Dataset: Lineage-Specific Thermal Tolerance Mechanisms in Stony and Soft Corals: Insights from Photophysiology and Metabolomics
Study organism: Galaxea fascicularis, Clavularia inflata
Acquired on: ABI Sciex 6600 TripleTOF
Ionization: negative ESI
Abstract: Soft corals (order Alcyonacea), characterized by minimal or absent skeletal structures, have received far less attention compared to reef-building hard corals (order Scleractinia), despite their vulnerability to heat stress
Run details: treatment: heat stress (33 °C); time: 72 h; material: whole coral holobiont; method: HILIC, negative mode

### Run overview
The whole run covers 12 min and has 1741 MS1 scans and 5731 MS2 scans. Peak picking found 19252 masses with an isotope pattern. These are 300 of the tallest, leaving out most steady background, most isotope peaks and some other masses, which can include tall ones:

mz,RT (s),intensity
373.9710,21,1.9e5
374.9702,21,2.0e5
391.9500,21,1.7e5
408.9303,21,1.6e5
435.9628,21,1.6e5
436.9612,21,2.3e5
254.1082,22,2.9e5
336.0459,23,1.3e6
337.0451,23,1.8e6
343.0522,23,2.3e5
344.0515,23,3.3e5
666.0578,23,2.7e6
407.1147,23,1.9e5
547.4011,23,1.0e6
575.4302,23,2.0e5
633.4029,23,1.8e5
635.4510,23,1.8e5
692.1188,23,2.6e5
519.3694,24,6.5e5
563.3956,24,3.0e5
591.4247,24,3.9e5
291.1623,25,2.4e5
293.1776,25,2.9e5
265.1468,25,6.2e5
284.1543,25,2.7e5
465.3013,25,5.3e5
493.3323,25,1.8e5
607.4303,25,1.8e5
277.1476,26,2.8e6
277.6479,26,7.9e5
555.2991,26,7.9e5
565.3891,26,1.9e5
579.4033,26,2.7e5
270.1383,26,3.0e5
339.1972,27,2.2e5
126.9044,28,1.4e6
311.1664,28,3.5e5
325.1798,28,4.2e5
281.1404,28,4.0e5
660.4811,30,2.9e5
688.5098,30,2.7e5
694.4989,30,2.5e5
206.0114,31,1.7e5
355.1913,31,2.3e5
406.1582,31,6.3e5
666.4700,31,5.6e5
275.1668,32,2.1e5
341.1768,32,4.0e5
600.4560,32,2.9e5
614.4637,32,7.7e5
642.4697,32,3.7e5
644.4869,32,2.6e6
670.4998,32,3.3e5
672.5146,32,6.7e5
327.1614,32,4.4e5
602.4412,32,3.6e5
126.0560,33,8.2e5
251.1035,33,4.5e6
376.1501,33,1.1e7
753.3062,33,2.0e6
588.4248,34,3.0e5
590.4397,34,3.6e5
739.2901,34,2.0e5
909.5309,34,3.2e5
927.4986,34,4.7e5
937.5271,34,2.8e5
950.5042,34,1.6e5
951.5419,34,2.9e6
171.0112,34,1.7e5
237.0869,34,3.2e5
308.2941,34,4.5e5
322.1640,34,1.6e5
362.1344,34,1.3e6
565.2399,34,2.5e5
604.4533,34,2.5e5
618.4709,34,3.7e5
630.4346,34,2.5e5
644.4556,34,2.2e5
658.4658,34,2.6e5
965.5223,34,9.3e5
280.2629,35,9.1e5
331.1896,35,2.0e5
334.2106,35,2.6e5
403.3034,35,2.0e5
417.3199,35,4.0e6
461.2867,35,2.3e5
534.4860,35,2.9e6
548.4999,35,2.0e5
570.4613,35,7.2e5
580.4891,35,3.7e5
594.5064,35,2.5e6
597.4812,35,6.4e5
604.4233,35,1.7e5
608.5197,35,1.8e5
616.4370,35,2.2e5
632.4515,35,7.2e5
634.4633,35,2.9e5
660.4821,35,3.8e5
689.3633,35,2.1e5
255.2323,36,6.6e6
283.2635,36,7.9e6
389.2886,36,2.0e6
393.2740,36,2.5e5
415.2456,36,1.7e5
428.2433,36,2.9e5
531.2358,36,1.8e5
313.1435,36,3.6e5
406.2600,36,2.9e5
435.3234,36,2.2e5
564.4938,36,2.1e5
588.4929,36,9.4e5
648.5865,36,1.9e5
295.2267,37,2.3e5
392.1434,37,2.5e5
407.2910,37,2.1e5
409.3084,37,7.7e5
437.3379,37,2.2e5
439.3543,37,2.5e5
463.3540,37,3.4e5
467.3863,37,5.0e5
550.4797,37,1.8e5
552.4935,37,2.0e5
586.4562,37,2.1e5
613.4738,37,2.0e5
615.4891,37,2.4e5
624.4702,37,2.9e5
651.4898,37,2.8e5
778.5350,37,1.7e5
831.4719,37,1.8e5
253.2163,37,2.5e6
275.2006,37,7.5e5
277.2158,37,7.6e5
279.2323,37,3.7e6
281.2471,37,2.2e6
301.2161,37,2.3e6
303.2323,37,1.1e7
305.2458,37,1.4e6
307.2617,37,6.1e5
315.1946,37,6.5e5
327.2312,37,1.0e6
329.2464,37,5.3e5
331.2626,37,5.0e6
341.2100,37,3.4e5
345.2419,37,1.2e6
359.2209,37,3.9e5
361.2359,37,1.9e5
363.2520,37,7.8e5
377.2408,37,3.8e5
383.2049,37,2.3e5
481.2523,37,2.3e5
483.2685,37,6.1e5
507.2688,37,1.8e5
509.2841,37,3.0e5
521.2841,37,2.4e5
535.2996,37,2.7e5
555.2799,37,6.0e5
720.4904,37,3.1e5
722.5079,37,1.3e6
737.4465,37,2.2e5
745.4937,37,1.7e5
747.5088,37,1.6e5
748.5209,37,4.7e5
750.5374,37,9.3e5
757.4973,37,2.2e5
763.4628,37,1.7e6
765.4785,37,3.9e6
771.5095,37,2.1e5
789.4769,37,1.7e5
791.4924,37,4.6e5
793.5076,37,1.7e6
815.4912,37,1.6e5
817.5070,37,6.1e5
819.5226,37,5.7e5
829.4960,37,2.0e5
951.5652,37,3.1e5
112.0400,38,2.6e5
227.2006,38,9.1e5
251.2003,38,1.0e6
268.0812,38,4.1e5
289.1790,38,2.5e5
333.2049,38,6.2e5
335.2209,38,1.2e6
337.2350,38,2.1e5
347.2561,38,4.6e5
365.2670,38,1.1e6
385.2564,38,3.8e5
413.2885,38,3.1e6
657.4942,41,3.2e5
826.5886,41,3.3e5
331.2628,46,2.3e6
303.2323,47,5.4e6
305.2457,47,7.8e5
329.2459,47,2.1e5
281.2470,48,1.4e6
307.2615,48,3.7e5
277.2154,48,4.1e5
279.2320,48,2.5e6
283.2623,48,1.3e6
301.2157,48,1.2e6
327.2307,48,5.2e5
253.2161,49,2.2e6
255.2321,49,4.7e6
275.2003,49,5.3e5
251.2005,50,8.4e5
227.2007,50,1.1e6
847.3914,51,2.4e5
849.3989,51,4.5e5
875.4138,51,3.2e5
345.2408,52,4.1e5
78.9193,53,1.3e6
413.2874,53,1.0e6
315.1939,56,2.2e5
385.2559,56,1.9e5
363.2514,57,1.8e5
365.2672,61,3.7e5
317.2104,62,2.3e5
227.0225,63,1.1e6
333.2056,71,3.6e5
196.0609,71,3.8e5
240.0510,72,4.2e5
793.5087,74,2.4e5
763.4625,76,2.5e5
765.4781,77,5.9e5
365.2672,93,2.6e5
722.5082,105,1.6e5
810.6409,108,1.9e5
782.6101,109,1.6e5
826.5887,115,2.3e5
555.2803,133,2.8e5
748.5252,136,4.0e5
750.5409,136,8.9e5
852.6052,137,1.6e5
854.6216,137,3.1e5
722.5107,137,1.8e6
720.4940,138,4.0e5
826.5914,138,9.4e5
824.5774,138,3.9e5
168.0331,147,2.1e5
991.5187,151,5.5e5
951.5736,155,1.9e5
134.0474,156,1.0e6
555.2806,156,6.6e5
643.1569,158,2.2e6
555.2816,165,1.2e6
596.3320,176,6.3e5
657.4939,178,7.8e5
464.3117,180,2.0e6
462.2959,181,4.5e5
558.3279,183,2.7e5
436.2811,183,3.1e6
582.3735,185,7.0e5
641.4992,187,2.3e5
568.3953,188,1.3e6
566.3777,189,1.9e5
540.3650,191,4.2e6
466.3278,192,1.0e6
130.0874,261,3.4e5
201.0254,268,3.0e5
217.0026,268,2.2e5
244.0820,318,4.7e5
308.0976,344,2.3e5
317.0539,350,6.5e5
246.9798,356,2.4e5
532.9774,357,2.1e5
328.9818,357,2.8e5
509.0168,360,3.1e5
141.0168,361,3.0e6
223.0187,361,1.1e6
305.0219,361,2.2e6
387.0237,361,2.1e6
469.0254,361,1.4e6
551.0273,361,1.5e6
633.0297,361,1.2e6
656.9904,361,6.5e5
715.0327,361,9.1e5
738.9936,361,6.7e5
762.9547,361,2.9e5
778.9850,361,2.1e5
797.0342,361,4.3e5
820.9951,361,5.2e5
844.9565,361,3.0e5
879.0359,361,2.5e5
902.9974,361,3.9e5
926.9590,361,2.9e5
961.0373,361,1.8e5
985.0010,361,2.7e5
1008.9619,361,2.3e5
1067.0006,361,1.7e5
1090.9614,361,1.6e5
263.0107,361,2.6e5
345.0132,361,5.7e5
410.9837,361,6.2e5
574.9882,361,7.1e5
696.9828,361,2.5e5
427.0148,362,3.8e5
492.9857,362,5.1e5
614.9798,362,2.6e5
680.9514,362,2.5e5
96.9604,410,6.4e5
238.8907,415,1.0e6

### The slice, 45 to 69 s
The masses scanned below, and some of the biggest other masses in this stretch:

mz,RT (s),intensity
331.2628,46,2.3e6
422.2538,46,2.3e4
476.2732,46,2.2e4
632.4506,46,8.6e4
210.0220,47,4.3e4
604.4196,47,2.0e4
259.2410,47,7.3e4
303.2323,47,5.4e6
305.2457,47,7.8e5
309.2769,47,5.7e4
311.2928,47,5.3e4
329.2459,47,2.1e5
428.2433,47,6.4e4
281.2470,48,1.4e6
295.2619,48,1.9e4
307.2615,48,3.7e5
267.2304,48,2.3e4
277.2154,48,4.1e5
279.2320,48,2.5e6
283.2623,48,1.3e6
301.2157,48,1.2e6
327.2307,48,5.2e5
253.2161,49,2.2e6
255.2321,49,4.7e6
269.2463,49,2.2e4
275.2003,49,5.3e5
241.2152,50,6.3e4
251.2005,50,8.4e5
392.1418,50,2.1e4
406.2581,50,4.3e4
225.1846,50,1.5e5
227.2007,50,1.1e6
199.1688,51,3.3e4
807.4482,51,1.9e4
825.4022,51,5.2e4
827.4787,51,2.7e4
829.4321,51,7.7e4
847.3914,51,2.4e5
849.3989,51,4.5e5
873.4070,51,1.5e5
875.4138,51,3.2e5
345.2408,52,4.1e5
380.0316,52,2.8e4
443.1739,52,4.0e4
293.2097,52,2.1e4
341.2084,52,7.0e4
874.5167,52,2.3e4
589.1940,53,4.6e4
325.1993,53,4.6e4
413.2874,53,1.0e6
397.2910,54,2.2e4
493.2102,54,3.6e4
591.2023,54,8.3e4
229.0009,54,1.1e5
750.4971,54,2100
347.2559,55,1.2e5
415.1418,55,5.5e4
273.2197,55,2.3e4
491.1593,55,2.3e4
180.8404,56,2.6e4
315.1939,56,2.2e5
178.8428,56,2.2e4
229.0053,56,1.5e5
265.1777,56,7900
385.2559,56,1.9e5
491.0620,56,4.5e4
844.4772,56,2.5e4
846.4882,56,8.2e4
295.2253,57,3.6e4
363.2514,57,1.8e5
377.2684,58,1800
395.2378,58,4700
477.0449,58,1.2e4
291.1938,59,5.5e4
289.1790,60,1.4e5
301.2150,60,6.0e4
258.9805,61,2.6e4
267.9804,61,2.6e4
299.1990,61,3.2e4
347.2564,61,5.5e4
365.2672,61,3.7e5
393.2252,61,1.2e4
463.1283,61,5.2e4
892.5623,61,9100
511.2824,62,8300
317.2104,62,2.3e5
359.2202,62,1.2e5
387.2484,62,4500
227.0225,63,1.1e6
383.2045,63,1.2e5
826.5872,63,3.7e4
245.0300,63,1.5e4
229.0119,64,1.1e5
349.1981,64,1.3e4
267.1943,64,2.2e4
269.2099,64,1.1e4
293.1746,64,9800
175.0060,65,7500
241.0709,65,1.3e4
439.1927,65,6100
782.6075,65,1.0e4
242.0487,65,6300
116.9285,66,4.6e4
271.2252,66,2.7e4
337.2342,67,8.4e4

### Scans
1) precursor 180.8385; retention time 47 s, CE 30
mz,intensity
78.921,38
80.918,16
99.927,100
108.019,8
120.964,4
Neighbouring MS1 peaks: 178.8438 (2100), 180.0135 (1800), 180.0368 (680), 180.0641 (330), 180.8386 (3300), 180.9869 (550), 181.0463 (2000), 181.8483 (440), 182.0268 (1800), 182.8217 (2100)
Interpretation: Reads as inorganic or metal-containing ion. Confidence 0.80.

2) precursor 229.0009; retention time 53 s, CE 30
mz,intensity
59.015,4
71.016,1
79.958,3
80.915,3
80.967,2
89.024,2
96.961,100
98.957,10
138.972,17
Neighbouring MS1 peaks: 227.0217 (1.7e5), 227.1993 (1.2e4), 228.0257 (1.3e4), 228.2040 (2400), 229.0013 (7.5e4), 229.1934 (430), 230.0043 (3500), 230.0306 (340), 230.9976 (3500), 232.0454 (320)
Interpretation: C5H9O8S-; most likely C5H10O8S as [M-H]-. No structure assigned. Confidence 0.99.
Assigned peaks:
  m/z 96.961 HO4S- loss of C5H8O4
  m/z 138.972 C2H3O5S- loss of C3H6O3
Chance of each structure for C5H10O8S [M-H]-:
  O=S(=O)(O)OCC1OC(O)C(O)C1O (0.29)
  O=C(CO)C(O)C(O)COS(=O)(=O)O (in silico) (0.08)
  O=S(=O)(O)OC1OC(CO)C(O)C1O (0.04)
  other (0.59)

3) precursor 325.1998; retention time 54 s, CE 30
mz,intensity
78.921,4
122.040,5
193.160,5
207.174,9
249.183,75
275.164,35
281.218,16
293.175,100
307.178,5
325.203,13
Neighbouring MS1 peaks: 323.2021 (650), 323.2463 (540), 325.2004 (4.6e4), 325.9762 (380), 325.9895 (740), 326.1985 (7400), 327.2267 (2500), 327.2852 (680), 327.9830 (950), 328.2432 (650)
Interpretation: C18H29O5-; most likely C18H30O5 as [M-H]-. No structure assigned. Confidence 0.98.
Assigned peaks:
  m/z 193.160 C13H21O- loss of C5H8O4
  m/z 207.174 C14H23O- loss of C4H6O4
  m/z 249.183 C16H25O2- loss of C2H4O3
  m/z 275.164 C17H23O3-
  m/z 293.175 C17H25O4- loss of CH4O
  m/z 325.203 precursor
Chance of each structure for C18H30O5 [M-H]-:
  11-(2-methoxy-3,4-dimethyl-5-oxofuran-2-yl)undecanoic acid, COC1(CCCCCCCCCCC(=O)O)OC(=O)C(C)=C1C (0.19)
  COC(=O)CCCCCCCCCCC1(O)OC(=O)C(C)=C1C (0.05)
  CCC=C(C)C=CCCCC1(OC)CC(C)C(CC(=O)O)OO1 (0.03)
  other (0.73)

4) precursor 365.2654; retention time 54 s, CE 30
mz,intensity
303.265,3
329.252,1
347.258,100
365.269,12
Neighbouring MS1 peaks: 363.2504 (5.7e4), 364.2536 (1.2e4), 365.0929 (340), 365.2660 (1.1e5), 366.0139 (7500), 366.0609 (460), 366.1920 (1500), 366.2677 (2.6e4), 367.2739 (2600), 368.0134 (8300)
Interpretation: C22H37O4-; most likely C22H38O4 as [M-H]-. No structure assigned. Confidence 0.99. Class: Fatty Acyls.
Assigned peaks:
  m/z 347.258 C22H35O3- loss of H2O
  m/z 365.269 precursor

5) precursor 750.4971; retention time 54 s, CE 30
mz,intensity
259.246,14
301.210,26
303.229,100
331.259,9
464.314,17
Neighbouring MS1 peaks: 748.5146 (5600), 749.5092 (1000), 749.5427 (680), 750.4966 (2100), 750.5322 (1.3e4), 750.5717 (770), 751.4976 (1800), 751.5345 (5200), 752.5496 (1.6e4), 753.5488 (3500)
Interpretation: Tentative composition C42H73NO8P-. The spectrum may be mixed.

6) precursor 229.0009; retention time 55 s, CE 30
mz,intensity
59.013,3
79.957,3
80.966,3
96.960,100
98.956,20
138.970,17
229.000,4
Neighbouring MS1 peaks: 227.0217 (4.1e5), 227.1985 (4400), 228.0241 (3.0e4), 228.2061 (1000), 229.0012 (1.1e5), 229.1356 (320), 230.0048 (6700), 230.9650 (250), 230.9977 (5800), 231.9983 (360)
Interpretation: C5H9O8S-; most likely C5H10O8S as [M-H]-. No structure assigned. Confidence 0.99.
Assigned peaks:
  m/z 96.960 HO4S- loss of C5H8O4
  m/z 138.970 C2H3O5S- loss of C3H6O3
  m/z 229.000 precursor
Chance of each structure for C5H10O8S [M-H]-:
  O=S(=O)(O)OCC1OC(O)C(O)C1O (0.29)
  O=C(CO)C(O)C(O)COS(=O)(=O)O (in silico) (0.08)
  O=S(=O)(O)OC1OC(CO)C(O)C1O (0.04)
  other (0.59)

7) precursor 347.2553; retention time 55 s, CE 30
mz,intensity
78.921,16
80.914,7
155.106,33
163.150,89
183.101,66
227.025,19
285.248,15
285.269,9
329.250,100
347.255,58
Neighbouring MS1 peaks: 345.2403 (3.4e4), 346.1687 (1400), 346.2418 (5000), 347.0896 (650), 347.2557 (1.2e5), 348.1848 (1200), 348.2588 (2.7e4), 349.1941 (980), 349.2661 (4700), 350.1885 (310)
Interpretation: The ion is C22H35O3-. Confidence 1.00. Class: Fatty Acyls. Possibly formed in the source.
Assigned peaks:
  m/z 163.150 C12H19- loss of C10H16O3
  m/z 183.101 C10H15O3- loss of C12H20
  m/z 329.250 C22H33O2- loss of H2O
  m/z 347.255 precursor

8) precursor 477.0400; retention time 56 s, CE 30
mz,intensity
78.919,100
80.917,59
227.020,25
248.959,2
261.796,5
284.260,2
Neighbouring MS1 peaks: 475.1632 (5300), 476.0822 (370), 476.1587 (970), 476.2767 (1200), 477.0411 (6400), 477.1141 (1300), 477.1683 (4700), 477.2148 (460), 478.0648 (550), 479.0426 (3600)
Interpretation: Reads as inorganic or metal-containing ion. A better scan would help confirm this. Confidence 0.78. The spectrum may be mixed.

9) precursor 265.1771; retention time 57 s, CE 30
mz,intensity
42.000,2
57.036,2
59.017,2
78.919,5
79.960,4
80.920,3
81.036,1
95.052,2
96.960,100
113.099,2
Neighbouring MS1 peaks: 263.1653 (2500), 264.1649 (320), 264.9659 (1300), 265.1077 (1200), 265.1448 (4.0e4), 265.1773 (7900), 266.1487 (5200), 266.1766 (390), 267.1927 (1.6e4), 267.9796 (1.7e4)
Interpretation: Tentative composition C16H25O3-. Another ion of the same compound would help confirm this. Some main peaks are unassigned, so the spectrum may be mixed. The spectrum may be mixed.

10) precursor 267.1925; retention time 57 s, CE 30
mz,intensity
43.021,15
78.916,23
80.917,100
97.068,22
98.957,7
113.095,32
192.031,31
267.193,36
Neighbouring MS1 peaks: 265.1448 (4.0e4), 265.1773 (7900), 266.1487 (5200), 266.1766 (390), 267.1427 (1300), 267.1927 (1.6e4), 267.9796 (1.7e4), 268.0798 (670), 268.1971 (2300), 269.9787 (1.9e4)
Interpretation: Tentative composition C16H27O3-. A better scan would help confirm this. Some main peaks are unassigned, so the spectrum may be mixed.

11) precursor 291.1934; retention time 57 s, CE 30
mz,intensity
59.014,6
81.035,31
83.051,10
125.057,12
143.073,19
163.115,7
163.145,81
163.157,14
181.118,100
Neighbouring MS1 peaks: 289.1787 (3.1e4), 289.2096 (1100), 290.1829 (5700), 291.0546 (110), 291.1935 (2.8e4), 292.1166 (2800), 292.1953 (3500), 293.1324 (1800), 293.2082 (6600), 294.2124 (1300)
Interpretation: Tentative composition C18H27O3-. A better scan would help confirm this. Some main peaks are unassigned, so the spectrum may be mixed.

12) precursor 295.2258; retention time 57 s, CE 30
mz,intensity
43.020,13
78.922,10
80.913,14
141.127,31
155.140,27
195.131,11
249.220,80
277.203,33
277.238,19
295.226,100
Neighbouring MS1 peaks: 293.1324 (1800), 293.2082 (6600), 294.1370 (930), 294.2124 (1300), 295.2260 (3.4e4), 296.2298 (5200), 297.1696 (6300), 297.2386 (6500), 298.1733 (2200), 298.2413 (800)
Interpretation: The ion is C18H31O3-.

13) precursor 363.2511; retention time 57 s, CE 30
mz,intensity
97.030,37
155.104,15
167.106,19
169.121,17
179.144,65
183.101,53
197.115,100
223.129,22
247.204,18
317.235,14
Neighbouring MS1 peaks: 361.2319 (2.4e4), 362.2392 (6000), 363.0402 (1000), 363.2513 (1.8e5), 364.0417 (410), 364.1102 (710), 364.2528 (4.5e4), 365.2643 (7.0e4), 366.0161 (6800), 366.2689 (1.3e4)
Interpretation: The ion is C22H35O4-. Confidence 1.00.
Assigned peaks:
  m/z 97.030 C5H5O2-
  m/z 167.106 C10H15O2- loss of C12H20O2
  m/z 179.144 C12H19O- loss of C10H16O3
  m/z 183.101 C10H15O3- loss of C12H20O
  m/z 247.204 C17H27O- loss of C5H8O3

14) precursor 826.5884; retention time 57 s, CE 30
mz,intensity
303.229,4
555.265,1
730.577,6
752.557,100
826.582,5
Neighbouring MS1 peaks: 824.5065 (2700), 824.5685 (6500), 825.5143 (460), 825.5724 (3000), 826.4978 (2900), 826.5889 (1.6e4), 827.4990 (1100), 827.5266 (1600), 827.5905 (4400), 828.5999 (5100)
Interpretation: Probably PC O-36:4, C44H82NO7P, as [M+CH3COO]-. Confidence 0.87.
Assigned peaks:
  m/z 752.557 C43H79NO7P- loss of C3H6O2

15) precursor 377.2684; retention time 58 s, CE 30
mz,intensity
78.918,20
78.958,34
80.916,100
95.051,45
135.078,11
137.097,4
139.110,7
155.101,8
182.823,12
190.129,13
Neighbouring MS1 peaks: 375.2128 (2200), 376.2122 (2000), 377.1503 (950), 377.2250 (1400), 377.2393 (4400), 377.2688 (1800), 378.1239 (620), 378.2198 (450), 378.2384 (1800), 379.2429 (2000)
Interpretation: The ion is C23H37O4-. Another ion of the same compound would help confirm this. The spectrum may be mixed.

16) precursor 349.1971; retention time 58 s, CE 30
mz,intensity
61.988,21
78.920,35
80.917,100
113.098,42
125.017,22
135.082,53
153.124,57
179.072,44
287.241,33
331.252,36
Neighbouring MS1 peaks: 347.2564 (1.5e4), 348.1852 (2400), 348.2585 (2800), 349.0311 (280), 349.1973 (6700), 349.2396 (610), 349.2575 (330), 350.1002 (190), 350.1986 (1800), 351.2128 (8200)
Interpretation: Low-mass fragments fit 113.098 C7H13O-.

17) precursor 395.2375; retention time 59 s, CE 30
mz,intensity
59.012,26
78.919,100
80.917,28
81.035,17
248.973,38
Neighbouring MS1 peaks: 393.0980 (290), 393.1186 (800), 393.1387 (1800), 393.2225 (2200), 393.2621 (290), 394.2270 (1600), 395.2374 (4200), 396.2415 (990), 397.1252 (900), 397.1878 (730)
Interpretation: Tentative composition C20H36NaO6-. Another ion of the same compound would help confirm this. Some main peaks are unassigned, so the spectrum may be mixed.

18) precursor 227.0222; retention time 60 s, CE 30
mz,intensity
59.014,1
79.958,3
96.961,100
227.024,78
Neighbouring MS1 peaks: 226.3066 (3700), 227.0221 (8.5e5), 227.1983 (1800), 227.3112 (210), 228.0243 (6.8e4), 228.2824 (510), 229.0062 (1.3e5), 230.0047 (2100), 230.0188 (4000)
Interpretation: C6H11O7S-; most likely C6H12O7S as [M-H]-. No structure assigned. Confidence 0.88.
Assigned peaks:
  m/z 96.961 HO4S- loss of C6H10O3
  m/z 227.024 precursor

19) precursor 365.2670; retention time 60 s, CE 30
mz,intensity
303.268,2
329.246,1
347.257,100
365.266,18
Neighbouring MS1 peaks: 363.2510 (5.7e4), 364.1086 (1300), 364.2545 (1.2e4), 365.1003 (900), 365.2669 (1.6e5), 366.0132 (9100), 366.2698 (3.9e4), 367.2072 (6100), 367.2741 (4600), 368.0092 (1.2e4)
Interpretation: C22H37O4-; most likely C22H38O4 as [M-H]-. No structure assigned. Confidence 0.99. Class: Fatty Acyls.
Assigned peaks:
  m/z 347.257 C22H35O3- loss of H2O
  m/z 365.266 precursor

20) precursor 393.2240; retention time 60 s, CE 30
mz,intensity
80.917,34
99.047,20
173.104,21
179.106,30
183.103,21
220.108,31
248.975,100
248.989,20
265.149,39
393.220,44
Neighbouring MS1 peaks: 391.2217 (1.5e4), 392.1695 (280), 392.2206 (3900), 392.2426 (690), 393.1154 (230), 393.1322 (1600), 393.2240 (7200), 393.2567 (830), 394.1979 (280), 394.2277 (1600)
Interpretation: Tentative composition C22H33O6-. Another ion of the same compound would help confirm this. Some main peaks are unassigned, so the spectrum may be mixed.

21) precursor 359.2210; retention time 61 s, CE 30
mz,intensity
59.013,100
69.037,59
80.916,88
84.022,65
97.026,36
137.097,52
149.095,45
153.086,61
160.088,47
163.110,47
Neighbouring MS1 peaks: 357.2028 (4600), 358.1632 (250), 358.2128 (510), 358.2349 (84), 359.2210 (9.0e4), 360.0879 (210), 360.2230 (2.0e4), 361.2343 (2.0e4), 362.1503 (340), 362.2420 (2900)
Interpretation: Tentative composition C22H31O4-. Some main peaks are unassigned, so the spectrum may be mixed.

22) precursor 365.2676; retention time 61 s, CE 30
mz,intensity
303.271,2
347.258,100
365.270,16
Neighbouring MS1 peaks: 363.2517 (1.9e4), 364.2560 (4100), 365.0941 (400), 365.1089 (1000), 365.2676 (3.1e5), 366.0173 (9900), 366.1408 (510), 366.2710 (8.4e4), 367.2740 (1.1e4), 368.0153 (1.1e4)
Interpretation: C22H37O4-; most likely C22H38O4 as [M-H]-. No structure assigned. Confidence 0.99. Class: Fatty Acyls.
Assigned peaks:
  m/z 347.258 C22H35O3- loss of H2O
  m/z 365.270 precursor

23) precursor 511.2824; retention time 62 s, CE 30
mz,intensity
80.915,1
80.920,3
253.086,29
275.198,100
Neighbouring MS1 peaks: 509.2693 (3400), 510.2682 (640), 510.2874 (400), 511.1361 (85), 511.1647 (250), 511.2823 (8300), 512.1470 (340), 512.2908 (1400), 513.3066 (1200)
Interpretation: Tentative composition C27H41O9-. What was isolated is the M+2 isotope of that ion.

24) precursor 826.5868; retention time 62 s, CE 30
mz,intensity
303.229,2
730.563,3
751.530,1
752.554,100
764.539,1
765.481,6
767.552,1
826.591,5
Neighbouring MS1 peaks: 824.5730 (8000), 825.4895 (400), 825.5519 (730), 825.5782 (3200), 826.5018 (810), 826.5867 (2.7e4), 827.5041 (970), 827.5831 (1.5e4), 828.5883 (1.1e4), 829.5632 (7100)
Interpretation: Probably PC O-36:4, C44H82NO7P, as [M+CH3COO]-. Confidence 0.87.
Assigned peaks:
  m/z 752.554 C43H79NO7P- loss of C3H6O2
  m/z 826.591 precursor

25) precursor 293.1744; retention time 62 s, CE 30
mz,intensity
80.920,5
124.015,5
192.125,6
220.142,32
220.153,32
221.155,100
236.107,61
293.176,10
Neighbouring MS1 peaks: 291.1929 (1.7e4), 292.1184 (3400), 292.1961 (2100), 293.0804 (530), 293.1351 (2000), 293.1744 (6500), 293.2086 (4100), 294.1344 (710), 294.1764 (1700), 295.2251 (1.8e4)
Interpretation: The ion is C17H25O4-. A better scan would help confirm this. The spectrum may be mixed.

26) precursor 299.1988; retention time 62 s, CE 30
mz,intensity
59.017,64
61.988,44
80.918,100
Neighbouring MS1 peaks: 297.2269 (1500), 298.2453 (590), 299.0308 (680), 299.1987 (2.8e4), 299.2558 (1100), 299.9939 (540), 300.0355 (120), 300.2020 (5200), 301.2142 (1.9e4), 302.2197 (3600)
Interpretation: The ion is C20H27O2-. Another ion of the same compound would help confirm this.

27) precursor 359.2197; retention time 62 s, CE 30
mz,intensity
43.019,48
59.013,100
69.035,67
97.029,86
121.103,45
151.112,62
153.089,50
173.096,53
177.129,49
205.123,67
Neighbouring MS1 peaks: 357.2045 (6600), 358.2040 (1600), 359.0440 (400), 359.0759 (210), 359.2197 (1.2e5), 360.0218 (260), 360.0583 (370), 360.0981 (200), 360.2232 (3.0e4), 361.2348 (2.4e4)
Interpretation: C22H31O4-; most likely C22H32O4 as [M-H]-. No structure assigned. Confidence 0.90.
Assigned peaks:
  m/z 43.019 C2H3O-
  m/z 59.013 C2H3O2-
  m/z 69.035 C4H5O-
  m/z 97.029 C5H5O2-
  m/z 121.103 C9H13-
  m/z 151.112 C10H15O-
  m/z 173.096 C12H13O- loss of C10H18O3
  m/z 177.129 C12H17O- loss of C10H14O3
  m/z 205.123 C13H17O2- loss of C9H14O2

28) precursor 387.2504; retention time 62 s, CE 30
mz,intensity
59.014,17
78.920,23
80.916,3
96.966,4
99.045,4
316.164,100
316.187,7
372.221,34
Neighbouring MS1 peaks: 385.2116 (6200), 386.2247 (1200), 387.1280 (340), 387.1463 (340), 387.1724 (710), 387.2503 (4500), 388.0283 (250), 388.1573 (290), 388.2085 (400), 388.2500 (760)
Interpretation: Comes out with scan 4, and together they fit one molecule, C22H38O4, as [M-H]- there and [M+Na-2H]- here. That would make the ion C22H36NaO4-.
Assigned peaks:
  m/z 59.014 C2H3O2-

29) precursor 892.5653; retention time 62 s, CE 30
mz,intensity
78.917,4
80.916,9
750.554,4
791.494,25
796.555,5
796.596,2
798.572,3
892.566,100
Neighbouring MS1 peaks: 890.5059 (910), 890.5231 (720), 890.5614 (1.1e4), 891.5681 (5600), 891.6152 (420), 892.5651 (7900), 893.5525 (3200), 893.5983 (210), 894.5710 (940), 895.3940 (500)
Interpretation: Tentative composition C47H84NNaO11P-. Another ion of the same compound would help confirm this. Confidence 0.70.

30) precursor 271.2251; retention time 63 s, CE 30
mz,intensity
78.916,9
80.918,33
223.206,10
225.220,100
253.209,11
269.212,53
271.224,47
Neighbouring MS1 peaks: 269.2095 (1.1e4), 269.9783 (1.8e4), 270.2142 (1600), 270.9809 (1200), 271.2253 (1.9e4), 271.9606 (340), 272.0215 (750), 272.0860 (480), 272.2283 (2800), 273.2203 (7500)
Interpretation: The ion is C16H31O3-. Confidence 1.00.
Assigned peaks:
  m/z 223.206 C15H27O- loss of CH4O2
  m/z 225.220 C15H29O- loss of CH2O2
  m/z 271.224 precursor

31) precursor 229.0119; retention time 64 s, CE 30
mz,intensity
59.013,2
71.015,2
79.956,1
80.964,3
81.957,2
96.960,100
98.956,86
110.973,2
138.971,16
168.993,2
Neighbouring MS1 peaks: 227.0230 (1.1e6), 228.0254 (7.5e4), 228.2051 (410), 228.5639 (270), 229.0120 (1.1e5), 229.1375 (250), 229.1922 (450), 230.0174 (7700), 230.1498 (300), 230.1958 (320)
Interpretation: Reads as inorganic or metal-containing ion. Confidence 0.80.

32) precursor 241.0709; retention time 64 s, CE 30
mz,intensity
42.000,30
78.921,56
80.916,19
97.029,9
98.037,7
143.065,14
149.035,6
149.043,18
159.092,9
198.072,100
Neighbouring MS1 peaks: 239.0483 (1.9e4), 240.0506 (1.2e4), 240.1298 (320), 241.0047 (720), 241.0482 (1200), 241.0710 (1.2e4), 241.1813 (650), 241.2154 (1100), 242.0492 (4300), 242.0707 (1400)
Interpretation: The ion is C12H9N4O2-. A better scan would help confirm this. Some main peaks are unassigned, so the spectrum may be mixed.

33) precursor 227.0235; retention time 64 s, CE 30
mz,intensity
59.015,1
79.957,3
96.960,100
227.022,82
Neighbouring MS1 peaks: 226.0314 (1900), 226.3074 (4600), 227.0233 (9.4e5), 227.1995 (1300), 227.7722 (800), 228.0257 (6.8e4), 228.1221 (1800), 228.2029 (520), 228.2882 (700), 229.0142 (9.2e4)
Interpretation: C6H11O7S-; most likely C6H12O7S as [M-H]-. No structure assigned. Confidence 0.88.
Assigned peaks:
  m/z 96.960 HO4S- loss of C6H10O3
  m/z 227.022 precursor

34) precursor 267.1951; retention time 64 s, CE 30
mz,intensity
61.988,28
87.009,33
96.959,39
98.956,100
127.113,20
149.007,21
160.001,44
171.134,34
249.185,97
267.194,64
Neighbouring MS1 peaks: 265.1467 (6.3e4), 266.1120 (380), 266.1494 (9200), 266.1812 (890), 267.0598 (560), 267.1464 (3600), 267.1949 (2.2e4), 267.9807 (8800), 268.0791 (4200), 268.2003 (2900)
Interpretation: Tentative composition C16H27O3-.

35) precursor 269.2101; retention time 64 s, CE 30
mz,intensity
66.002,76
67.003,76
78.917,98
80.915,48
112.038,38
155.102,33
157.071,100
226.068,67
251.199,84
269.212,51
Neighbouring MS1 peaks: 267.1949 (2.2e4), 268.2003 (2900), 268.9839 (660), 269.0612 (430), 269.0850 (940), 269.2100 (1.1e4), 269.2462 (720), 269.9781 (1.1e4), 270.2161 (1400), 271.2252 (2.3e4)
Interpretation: Losses from the precursor: H2O to 251.199.

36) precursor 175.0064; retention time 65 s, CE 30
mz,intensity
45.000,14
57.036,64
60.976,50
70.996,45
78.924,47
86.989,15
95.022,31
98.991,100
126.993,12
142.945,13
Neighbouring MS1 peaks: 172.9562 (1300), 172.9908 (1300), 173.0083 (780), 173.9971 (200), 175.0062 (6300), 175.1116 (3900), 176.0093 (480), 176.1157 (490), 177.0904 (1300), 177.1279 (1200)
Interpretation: Ranked ion formulas (unconfirmed): C6H7O4S-, score 0.79. Top candidate: [M-H]- of C6H8O4S. Under C6H7O4S-: assigned ions: 98.991 C4H3OS-, 70.996 C3H3S-, 60.976 CHOS-, 57.036 C3H5O-.

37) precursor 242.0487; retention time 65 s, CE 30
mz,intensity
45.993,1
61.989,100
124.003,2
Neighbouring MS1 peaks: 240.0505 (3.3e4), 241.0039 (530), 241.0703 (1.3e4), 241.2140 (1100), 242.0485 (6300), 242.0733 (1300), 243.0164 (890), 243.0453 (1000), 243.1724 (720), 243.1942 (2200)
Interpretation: Tentative composition C10H12NO4S-. A better scan would help confirm this. Confidence 0.83.

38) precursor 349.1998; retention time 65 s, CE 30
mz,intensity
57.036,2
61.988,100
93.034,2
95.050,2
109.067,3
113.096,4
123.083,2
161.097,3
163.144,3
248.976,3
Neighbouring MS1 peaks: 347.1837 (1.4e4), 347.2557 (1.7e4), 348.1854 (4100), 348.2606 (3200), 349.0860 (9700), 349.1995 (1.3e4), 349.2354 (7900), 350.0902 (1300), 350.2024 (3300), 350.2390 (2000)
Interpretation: Tentative composition C20H29O5-. Another ion of the same compound would help confirm this. Some main peaks are unassigned, so the spectrum may be mixed. The spectrum may be mixed.

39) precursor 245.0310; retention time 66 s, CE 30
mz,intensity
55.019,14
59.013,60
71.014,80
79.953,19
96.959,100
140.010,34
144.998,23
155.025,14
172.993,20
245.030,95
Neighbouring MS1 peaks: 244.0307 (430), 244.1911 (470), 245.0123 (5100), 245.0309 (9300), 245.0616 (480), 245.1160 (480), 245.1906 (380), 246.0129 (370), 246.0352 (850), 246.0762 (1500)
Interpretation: Ranked ion formulas (unconfirmed): C6H13O8S-, score 0.11. Low-mass fragments fit 71.014 C3H3O2-, 59.013 C2H3O2-, 55.019 C3H3O-.

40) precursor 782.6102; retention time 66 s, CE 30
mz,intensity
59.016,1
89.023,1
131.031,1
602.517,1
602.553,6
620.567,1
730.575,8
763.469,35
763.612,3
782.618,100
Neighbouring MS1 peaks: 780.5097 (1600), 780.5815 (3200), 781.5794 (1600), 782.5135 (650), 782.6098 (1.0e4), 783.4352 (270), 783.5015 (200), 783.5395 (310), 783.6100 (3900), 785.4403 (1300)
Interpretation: Tentative composition C45H84NO9-.

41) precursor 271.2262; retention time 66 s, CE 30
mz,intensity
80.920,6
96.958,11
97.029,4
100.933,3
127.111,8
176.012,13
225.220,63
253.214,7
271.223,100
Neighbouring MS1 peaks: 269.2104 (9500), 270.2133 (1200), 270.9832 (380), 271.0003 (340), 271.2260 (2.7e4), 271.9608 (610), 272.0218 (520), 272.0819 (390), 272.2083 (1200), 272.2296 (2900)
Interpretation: Ranked ion formulas (unconfirmed): C16H31O3-, score 0.92. Under C16H31O3-: assigned product ions: 225.220 C15H29O-, 97.029 C5H5O2-. Losses from the precursor: CH2O2 to 225.220.

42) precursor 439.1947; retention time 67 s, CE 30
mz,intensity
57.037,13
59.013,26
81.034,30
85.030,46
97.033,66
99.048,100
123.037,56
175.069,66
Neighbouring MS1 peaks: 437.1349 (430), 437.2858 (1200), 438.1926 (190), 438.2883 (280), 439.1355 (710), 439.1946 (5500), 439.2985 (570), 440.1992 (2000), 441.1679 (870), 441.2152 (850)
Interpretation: Low-mass fragments fit 85.030 C4H5O2-, 59.013 C2H3O2-.

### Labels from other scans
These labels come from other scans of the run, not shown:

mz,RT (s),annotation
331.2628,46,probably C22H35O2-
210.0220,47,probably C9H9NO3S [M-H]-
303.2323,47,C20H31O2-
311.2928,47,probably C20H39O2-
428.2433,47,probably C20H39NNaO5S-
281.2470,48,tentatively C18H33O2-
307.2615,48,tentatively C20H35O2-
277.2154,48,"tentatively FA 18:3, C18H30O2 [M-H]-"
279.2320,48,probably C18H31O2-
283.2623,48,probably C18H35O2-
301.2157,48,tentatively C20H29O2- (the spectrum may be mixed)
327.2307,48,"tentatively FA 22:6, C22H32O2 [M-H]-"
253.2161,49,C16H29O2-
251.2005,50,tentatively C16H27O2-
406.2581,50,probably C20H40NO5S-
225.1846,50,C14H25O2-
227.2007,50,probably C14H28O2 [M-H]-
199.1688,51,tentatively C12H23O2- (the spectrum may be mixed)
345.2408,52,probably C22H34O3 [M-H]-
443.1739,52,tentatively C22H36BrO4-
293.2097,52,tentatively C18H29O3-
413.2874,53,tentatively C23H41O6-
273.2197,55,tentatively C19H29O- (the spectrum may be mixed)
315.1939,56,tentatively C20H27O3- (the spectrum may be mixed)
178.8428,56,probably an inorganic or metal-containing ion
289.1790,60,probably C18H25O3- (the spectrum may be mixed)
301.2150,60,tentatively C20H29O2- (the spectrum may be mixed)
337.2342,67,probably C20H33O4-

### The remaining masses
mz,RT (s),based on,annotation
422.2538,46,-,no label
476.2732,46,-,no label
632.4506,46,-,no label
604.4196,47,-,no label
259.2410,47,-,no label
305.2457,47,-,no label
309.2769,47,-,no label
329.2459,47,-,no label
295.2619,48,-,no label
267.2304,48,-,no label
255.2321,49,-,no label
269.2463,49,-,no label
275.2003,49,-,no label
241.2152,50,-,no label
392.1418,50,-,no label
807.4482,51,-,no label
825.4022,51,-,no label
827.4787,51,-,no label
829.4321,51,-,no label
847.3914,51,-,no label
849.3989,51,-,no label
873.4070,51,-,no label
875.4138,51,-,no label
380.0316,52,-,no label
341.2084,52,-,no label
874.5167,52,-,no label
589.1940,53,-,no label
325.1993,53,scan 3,probably C18H30O5 [M-H]-
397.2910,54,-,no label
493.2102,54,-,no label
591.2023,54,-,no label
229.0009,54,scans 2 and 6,probably C5H10O8S [M-H]-
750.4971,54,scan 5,tentatively C42H73NO8P- (the spectrum may be mixed)
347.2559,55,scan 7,C22H35O3-
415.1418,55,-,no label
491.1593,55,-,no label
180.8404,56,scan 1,probably an inorganic or metal-containing ion
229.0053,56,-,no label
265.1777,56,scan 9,tentatively C16H25O3- (the spectrum may be mixed)
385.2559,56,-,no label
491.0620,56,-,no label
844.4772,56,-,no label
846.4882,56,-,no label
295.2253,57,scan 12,probably C18H31O3-
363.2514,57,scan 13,C22H35O4-
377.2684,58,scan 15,probably C23H37O4- (the spectrum may be mixed)
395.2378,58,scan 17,tentatively C20H36NaO6- (the spectrum may be mixed)
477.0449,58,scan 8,probably an inorganic or metal-containing ion
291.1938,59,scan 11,tentatively C18H27O3- (the spectrum may be mixed)
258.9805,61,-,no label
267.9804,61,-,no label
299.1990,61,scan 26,probably C20H27O2-
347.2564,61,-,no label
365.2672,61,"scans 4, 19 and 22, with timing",probably [M-H]- of the molecule that gives 387.2484 (C22H38O4)
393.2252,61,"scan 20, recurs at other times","tentatively C22H33O6- (the spectrum may be mixed) (perhaps background, or a peak's tail)"
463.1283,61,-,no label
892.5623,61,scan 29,tentatively C47H84NNaO11P-
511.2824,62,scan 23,perhaps an isotope peak of C27H41O9-
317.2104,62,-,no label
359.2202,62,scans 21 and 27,probably C22H32O4 [M-H]-
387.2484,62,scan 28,probably C22H38O4 [M+Na-2H]-
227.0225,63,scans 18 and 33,probably C6H12O7S [M-H]-
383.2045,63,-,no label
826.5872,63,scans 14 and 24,"likely PC O-36:4, C44H82NO7P [M+CH3COO]-"
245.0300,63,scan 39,no label
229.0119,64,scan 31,probably an inorganic or metal-containing ion
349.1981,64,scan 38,tentatively C20H29O5- (the spectrum may be mixed)
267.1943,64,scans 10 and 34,tentatively C16H27O3- (the spectrum may be mixed)
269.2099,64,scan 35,no label
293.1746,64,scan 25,probably C17H25O4- (the spectrum may be mixed)
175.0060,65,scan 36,no label
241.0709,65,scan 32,probably C12H9N4O2- (the spectrum may be mixed)
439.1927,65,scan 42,no label
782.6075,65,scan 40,tentatively C45H84NO9-
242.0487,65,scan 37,tentatively C10H12NO4S-
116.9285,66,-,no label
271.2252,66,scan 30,C16H31O3-

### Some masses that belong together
- At 62 s, 2 masses probably come from one molecule, C22H38O4: 387.2484 [M+Na-2H]- and 365.2672 [M-H]-.